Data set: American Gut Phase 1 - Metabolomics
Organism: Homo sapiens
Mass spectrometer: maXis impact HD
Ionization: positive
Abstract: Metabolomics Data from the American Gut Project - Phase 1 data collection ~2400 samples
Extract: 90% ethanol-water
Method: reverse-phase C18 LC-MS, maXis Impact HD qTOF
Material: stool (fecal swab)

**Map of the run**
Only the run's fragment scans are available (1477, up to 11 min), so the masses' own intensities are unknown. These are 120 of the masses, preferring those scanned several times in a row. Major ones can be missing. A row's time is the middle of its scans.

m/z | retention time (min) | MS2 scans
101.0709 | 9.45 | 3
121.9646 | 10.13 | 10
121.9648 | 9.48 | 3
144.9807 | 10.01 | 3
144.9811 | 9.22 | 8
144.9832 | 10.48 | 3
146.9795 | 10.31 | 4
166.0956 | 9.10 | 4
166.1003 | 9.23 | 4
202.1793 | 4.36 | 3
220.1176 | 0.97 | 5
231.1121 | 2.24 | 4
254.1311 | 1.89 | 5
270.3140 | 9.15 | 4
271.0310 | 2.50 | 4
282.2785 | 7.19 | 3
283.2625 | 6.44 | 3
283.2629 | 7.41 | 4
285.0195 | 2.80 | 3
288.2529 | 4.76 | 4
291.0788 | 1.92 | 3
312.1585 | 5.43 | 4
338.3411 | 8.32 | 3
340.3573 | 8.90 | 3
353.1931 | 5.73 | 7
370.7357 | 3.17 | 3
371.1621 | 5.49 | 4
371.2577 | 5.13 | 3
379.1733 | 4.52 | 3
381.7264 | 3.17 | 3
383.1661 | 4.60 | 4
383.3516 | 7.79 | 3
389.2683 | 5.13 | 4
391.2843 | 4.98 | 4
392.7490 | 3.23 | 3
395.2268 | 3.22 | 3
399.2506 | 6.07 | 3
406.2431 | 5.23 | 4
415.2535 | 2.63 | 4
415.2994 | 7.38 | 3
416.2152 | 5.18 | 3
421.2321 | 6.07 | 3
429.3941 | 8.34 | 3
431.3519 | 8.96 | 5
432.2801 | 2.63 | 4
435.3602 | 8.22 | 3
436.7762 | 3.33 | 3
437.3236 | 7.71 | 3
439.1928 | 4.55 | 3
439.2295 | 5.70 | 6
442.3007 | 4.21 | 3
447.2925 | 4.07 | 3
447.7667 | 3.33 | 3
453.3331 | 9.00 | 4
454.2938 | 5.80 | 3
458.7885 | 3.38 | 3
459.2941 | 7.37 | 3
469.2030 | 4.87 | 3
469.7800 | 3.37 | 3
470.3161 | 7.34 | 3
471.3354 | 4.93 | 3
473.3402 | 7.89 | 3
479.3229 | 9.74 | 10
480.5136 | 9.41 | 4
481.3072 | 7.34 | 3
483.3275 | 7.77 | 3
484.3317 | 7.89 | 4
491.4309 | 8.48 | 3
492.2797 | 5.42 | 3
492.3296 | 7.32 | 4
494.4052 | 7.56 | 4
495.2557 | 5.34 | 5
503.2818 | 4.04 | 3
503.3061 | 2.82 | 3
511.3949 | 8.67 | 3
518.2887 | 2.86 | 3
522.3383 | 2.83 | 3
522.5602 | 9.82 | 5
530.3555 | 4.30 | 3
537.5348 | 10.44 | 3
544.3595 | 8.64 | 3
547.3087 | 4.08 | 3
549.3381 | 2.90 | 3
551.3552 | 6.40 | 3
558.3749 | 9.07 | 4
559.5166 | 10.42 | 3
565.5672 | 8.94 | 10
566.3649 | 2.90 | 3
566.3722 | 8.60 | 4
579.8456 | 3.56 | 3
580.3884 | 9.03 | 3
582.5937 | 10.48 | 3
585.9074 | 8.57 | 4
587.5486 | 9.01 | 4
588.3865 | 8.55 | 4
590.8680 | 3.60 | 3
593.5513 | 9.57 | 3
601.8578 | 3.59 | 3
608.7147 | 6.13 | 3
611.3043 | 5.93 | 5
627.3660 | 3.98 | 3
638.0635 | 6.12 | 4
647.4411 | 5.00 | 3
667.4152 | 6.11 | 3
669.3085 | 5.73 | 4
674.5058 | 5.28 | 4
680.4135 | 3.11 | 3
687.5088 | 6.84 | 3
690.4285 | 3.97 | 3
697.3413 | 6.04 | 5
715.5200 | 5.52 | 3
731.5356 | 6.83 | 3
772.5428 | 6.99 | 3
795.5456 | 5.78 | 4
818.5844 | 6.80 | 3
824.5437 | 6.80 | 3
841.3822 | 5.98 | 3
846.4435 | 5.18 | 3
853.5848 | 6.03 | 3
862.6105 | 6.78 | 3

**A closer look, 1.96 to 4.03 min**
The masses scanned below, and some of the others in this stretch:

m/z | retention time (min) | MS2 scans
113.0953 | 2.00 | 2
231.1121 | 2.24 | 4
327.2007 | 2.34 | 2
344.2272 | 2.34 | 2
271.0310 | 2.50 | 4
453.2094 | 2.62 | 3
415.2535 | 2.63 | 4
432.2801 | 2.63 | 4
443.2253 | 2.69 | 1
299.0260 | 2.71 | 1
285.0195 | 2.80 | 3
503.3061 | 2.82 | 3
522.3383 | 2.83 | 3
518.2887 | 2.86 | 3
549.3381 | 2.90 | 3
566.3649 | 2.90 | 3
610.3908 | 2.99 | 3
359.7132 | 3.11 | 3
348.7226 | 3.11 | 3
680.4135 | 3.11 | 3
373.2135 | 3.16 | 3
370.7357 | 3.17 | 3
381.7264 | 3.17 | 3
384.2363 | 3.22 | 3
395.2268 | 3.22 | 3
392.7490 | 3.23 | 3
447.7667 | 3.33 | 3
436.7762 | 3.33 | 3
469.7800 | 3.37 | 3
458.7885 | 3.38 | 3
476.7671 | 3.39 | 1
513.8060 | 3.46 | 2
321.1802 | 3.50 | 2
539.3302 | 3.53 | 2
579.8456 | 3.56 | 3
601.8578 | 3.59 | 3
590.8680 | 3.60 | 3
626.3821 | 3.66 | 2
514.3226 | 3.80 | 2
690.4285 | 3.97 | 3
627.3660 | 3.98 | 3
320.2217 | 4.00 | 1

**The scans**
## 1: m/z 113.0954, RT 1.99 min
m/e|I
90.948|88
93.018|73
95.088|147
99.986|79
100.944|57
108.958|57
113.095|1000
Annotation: Tentative composition C7H13O+. This scan alone may not settle the call.

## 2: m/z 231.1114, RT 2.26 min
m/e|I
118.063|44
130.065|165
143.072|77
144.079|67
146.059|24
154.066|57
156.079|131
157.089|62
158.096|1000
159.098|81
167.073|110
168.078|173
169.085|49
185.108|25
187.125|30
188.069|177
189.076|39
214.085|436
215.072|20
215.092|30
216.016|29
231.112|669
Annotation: [M+H]+, C13H14N2O2, CC1NC(C(=O)O)Cc2c1[nH]c1ccccc21, Tetrahydroharman-3-carboxylic acid [level 2].
Fragment ions:
130.065: C9H8N+ indolylmethyl (quinolinium)
146.059: C9H8NO+ (loss of C4H7NO)
158.096: C11H12N+ (loss of C2H3NO2)
167.073: C12H9N+•
185.108: C12H13N2+ (loss of CH2O2)
188.069: C11H10NO2+ (loss of C2H5N)
214.085: C13H12NO2+ (loss of NH3)
231.112: precursor

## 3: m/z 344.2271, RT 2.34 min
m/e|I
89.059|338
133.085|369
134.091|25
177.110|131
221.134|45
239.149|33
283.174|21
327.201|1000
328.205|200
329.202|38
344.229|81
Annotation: Best structure, with high confidence: heptaethylene glycol, OCCOCCOCCOCCOCCOCCOCCO (C14H30O8, [M+NH4]+).
Fragment ions:
89.059: C4H9O2+
133.085: C6H13O3+
327.201: C14H31O8+ (loss of NH3)
344.229: precursor
Candidates for C14H30O8 [M+NH4]+, with the chance of each:
heptaethylene glycol, OCCOCCOCCOCCOCCOCCOCCO 0.97
something else 0.03

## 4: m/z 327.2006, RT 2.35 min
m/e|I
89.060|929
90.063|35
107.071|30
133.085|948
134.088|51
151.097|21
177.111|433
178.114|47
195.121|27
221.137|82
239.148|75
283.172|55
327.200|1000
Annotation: Appears at about the same time as scan 3, and together they fit one molecule, C14H30O8, as [M+NH4]+ there and [M+H]+ here. So this ion is probably C14H31O8+.
Fragment ions:
89.060: C4H9O2+
133.085: C6H13O3+
221.137: C10H21O5+
239.148: C10H23O6+ (loss of C4H8O2)
327.200: precursor

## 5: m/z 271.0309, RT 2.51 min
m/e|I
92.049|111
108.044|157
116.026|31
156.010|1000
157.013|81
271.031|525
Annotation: Neutral formula C9H10N4O2S2 ([M+H]+); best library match sulfamethizole, SMILES c1(S(=O)(=O)Nc2nnc(C)s2)ccc(N)cc1.
Fragment ions:
92.049: C6H6N+
108.044: C6H6NO+
156.010: C6H6NO2S+
271.031: precursor

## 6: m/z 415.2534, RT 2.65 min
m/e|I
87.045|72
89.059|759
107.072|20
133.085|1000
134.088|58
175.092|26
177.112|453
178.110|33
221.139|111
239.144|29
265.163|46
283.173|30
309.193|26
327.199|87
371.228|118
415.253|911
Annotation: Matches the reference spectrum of Nonaethylene glycol. Formula C18H38O10, ion [M+H]+, structure OCCOCCOCCOCCOCCOCCOCCOCCOCCO.
Fragment ions:
87.045: C4H7O2+
89.059: C4H9O2+
133.085: C6H13O3+
221.139: C10H21O5+
265.163: C12H25O6+
283.173: C12H27O7+
327.199: C14H31O8+ (loss of C4H8O2)
371.228: C16H35O9+ (loss of C2H4O)
415.253: precursor

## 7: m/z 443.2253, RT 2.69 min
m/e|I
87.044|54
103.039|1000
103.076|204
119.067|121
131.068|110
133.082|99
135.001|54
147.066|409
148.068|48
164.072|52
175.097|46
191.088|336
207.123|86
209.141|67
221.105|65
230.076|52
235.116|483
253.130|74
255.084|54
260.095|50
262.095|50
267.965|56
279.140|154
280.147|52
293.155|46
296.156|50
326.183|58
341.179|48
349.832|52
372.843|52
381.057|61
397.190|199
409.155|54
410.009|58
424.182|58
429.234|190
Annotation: Fragments with one fitting formula: 103.076 C5H11O2+, 103.039 C4H7O3+, 87.044 C4H7O2+. No confident formula. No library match.

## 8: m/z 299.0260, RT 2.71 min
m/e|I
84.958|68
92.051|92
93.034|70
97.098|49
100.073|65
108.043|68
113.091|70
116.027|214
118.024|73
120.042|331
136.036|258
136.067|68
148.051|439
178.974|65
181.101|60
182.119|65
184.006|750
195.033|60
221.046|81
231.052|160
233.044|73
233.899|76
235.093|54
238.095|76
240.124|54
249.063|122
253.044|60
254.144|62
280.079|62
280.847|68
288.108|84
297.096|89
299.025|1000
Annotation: C10H11N4O3S2+; most likely C10H10N4O3S2 as [M+H]+. No structure assigned.
Fragment ions:
93.034: C6H5O+
116.027: C3H6N3S+
120.042: C5H4N4+•
148.051: C7H6N3O+
184.006: C7H6NO3S+
195.033: C7H7N4OS+
231.052: C10H7N4O3+
299.025: precursor
Candidates for C10H10N4O3S2 [M+H]+, with the chance of each:
Cc1nnc(NS(=O)(=O)c2ccc(NC=O)cc2)s1 (in silico) 0.13
4-[(5-methyl-1,3,4-thiadiazol-2-yl)sulfamoyl]benzamide, Cc1nnc(NS(=O)(=O)c2ccc(C(N)=O)cc2)s1 0.05
something else 0.82

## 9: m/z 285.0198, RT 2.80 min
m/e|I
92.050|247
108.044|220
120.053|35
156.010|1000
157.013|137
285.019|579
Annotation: Best structure, with high confidence: Sulfachloropyridazine, Nc1ccc(S(=O)(=O)Nc2ccc(Cl)nn2)cc1 (C10H9ClN4O2S, [M+H]+). Class: Benzene and substituted derivatives.
Fragment ions:
92.050: C6H6N+
108.044: C6H6NO+
156.010: C6H6NO2S+
285.019: precursor
Candidates for C10H9ClN4O2S [M+H]+, with the chance of each:
Sulfachloropyridazine, Nc1ccc(S(=O)(=O)Nc2ccc(Cl)nn2)cc1 0.91
Sulfaclozine, Nc1ccc(S(=O)(=O)Nc2cncc(Cl)n2)cc1 0.04
something else 0.05

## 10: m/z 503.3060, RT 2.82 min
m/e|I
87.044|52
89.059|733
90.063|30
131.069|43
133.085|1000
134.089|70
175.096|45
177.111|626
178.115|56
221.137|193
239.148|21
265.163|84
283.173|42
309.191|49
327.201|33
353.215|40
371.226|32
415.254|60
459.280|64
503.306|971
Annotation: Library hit: undecaethylene glycol; C22H46O12; [M+H]+; OCCOCCOCCOCCOCCOCCOCCOCCOCCOCCOCCO.
Fragment ions:
87.044: C4H7O2+
89.059: C4H9O2+
131.069: C6H11O3+
133.085: C6H13O3+
175.096: C8H15O4+
221.137: C10H21O5+
239.148: C10H23O6+
265.163: C12H25O6+
283.173: C12H27O7+
327.201: C14H31O8+
503.306: precursor

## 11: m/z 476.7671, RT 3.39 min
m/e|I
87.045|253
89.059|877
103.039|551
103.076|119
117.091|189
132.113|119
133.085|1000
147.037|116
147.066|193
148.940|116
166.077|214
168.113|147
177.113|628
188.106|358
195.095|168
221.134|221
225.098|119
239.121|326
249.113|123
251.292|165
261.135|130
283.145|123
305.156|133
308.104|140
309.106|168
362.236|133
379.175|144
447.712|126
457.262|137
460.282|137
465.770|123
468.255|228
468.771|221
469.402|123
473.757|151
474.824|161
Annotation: Fragments with one fitting formula: 132.113 C5H14N3O+, 117.091 C6H13O2+, 103.076 C5H11O2+, 103.039 C4H7O3+, 89.059 C4H9O2+. Possible markers: 89.059 (polyethylene glycol unit). No confident formula. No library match.

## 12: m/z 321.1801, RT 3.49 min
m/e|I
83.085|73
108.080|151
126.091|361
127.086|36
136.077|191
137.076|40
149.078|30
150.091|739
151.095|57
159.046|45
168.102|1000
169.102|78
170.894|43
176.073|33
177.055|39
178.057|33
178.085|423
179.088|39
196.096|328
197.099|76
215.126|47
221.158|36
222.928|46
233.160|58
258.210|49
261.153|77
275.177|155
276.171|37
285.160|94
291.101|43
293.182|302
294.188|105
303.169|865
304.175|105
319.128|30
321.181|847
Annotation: C17H25N2O4+; most likely C17H24N2O4 as [M+H]+. No structure assigned.
Fragment ions:
83.085: C6H11+
108.080: C7H10N+
126.091: C7H12NO+
150.091: C9H12NO+
168.102: C9H14NO2+
178.085: C10H12NO2+
196.096: C10H14NO3+
215.126: C11H19O4+
285.160: C17H21N2O2+ (loss of 2 H2O)
303.169: C17H23N2O3+ (loss of H2O)
321.181: precursor

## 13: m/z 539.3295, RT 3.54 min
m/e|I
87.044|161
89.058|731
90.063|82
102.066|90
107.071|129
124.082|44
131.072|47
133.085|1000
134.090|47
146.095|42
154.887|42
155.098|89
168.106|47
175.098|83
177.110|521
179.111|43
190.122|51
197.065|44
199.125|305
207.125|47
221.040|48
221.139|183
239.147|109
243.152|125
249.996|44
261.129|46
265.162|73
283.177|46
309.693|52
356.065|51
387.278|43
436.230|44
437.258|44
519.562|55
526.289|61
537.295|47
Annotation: Fragments with one fitting formula: 107.071 C4H11O3+, 87.044 C4H7O2+. No confident formula. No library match.

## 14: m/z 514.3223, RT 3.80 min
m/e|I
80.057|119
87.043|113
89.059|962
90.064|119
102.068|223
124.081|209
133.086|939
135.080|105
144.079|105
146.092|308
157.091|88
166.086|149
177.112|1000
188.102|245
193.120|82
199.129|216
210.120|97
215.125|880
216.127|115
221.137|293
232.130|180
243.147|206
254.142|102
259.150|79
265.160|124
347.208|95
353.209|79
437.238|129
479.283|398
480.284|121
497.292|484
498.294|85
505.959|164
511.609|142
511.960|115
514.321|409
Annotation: Ion formula C23H48NO11+; adduct and structure open.
Fragment ions:
89.059: C4H9O2+
133.086: C6H13O3+
135.080: C9H11O+
166.086: C9H12NO2+
221.137: C10H21O5+
437.238: C20H37O10+
479.283: C23H43O10+ (loss of H2O + NH3)
497.292: C23H45O11+ (loss of NH3)
514.321: precursor

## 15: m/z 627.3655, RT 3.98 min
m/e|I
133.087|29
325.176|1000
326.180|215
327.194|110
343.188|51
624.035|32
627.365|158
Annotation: Ion formula C38H52NaO6+; adduct and structure open.
Fragment ions:
325.176: C19H26NaO3+
627.365: precursor

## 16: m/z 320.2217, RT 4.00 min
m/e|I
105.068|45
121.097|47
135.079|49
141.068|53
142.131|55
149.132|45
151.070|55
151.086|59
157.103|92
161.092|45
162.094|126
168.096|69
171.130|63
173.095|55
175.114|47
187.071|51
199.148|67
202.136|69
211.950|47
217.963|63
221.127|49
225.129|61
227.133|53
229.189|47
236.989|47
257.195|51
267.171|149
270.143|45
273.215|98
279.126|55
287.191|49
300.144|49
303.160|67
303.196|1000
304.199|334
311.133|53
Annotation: Ion formula C19H30NO3+; adduct and structure open.
Fragment ions:
135.079: C9H11O+
149.132: C11H17+
173.095: C12H13O+
199.148: C15H19+
303.196: C19H27O3+ (loss of NH3)
Candidates for C19H26O3 [M+NH4]+, with the chance of each:
4-Androsten-11beta-ol-3,17-dione, CC12CC(O)C3C(CCC4=CC(=O)CCC43C)C1CCC2=O 0.35
CC1CC2=CC(=O)CC(O)C2C2CCC3(C)C(=O)CCC3C12 0.12
19-hydroxyandrost-4-ene-3,17-dione, CC12CCC3C(CCC4=CC(=O)CCC43CO)C1CCC2=O 0.10
something else 0.43

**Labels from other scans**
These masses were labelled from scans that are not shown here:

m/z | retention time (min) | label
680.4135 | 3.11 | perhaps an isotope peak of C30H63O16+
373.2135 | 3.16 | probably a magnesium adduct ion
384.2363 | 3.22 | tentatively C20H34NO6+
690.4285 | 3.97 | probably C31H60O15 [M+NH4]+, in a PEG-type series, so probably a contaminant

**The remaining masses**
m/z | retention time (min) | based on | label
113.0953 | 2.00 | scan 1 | tentatively C7H13O+
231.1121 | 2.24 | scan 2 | putatively Tetrahydroharman-3-carboxylic acid, C13H14N2O2 [M+H]+
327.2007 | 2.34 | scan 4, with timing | probably [M+H]+ of the molecule that gives 344.2272 (heptaethylene glycol), usually a lab contaminant
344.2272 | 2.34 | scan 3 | heptaethylene glycol, C14H30O8 [M+NH4]+, usually a lab contaminant
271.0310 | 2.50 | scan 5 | putatively sulfamethizole, C9H10N4O2S2 [M+H]+, often an added standard
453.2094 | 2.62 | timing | probably [M+K]+ of the molecule that gives 415.2535 (putatively Nonaethylene glycol), usually a lab contaminant
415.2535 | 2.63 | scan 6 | putatively Nonaethylene glycol, C18H38O10 [M+H]+, usually a lab contaminant
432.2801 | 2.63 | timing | probably [M+NH4]+ of the molecule that gives 415.2535 (putatively Nonaethylene glycol), usually a lab contaminant
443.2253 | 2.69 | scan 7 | unknown
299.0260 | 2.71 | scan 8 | probably C10H10N4O3S2 [M+H]+
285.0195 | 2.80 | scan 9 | Sulfachloropyridazine, C10H9ClN4O2S [M+H]+, often an added standard
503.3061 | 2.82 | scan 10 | putatively undecaethylene glycol, C22H46O12 [M+H]+, usually a lab contaminant
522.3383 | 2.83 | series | probably a PEG-type polymer or detergent, one of a series with steps of C2H4O
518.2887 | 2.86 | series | probably a PEG-type polymer or detergent, one of a series with steps of C2H4O
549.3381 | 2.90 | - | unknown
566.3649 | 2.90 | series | probably a PEG-type polymer or detergent, one of a series with steps of C2H4O
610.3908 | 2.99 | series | probably a PEG-type polymer or detergent, one of a series with steps of C2H4O
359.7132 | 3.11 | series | probably a PEG-type polymer or detergent, one of a series with steps of C2H4O
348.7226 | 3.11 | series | probably a PEG-type polymer or detergent, one of a series with steps of C2H4O
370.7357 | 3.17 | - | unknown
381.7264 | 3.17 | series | probably a PEG-type polymer or detergent, one of a series with steps of C2H4O
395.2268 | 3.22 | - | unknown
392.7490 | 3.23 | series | probably a PEG-type polymer or detergent, one of a series with steps of C2H4O
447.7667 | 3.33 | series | probably a PEG-type polymer or detergent, one of a series with steps of C2H4O
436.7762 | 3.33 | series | probably a PEG-type polymer or detergent, one of a series with steps of C2H4O
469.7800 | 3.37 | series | probably a PEG-type polymer or detergent, one of a series with steps of C2H4O
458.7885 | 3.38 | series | probably a PEG-type polymer or detergent, one of a series with steps of C2H4O
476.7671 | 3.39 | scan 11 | unknown
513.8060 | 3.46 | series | probably a PEG-type polymer or detergent, one of a series with steps of C2H4O
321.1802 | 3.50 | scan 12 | probably C17H24N2O4 [M+H]+
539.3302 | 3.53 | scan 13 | unknown
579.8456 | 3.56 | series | probably a PEG-type polymer or detergent, one of a series with steps of C2H4O
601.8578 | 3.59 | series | probably a PEG-type polymer or detergent, one of a series with steps of C2H4O
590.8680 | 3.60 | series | probably a PEG-type polymer or detergent, one of a series with steps of C2H4O
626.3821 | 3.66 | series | probably a PEG-type polymer or detergent, one of a series with steps of C2H4O
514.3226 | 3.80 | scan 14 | C23H48NO11+
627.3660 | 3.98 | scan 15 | C38H52NaO6+
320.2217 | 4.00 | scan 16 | C19H30NO3+

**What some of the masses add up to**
- At 2.34 min, 2 masses probably come from one molecule, heptaethylene glycol (C14H30O8), usually a lab contaminant: 344.2272 [M+NH4]+ and 327.2007 [M+H]+.
- At 2.63 min, 3 masses probably come from one molecule, putatively Nonaethylene glycol (C18H38O10), usually a lab contaminant: 415.2535 [M+H]+, 432.2801 [M+NH4]+ and 453.2094 [M+K]+.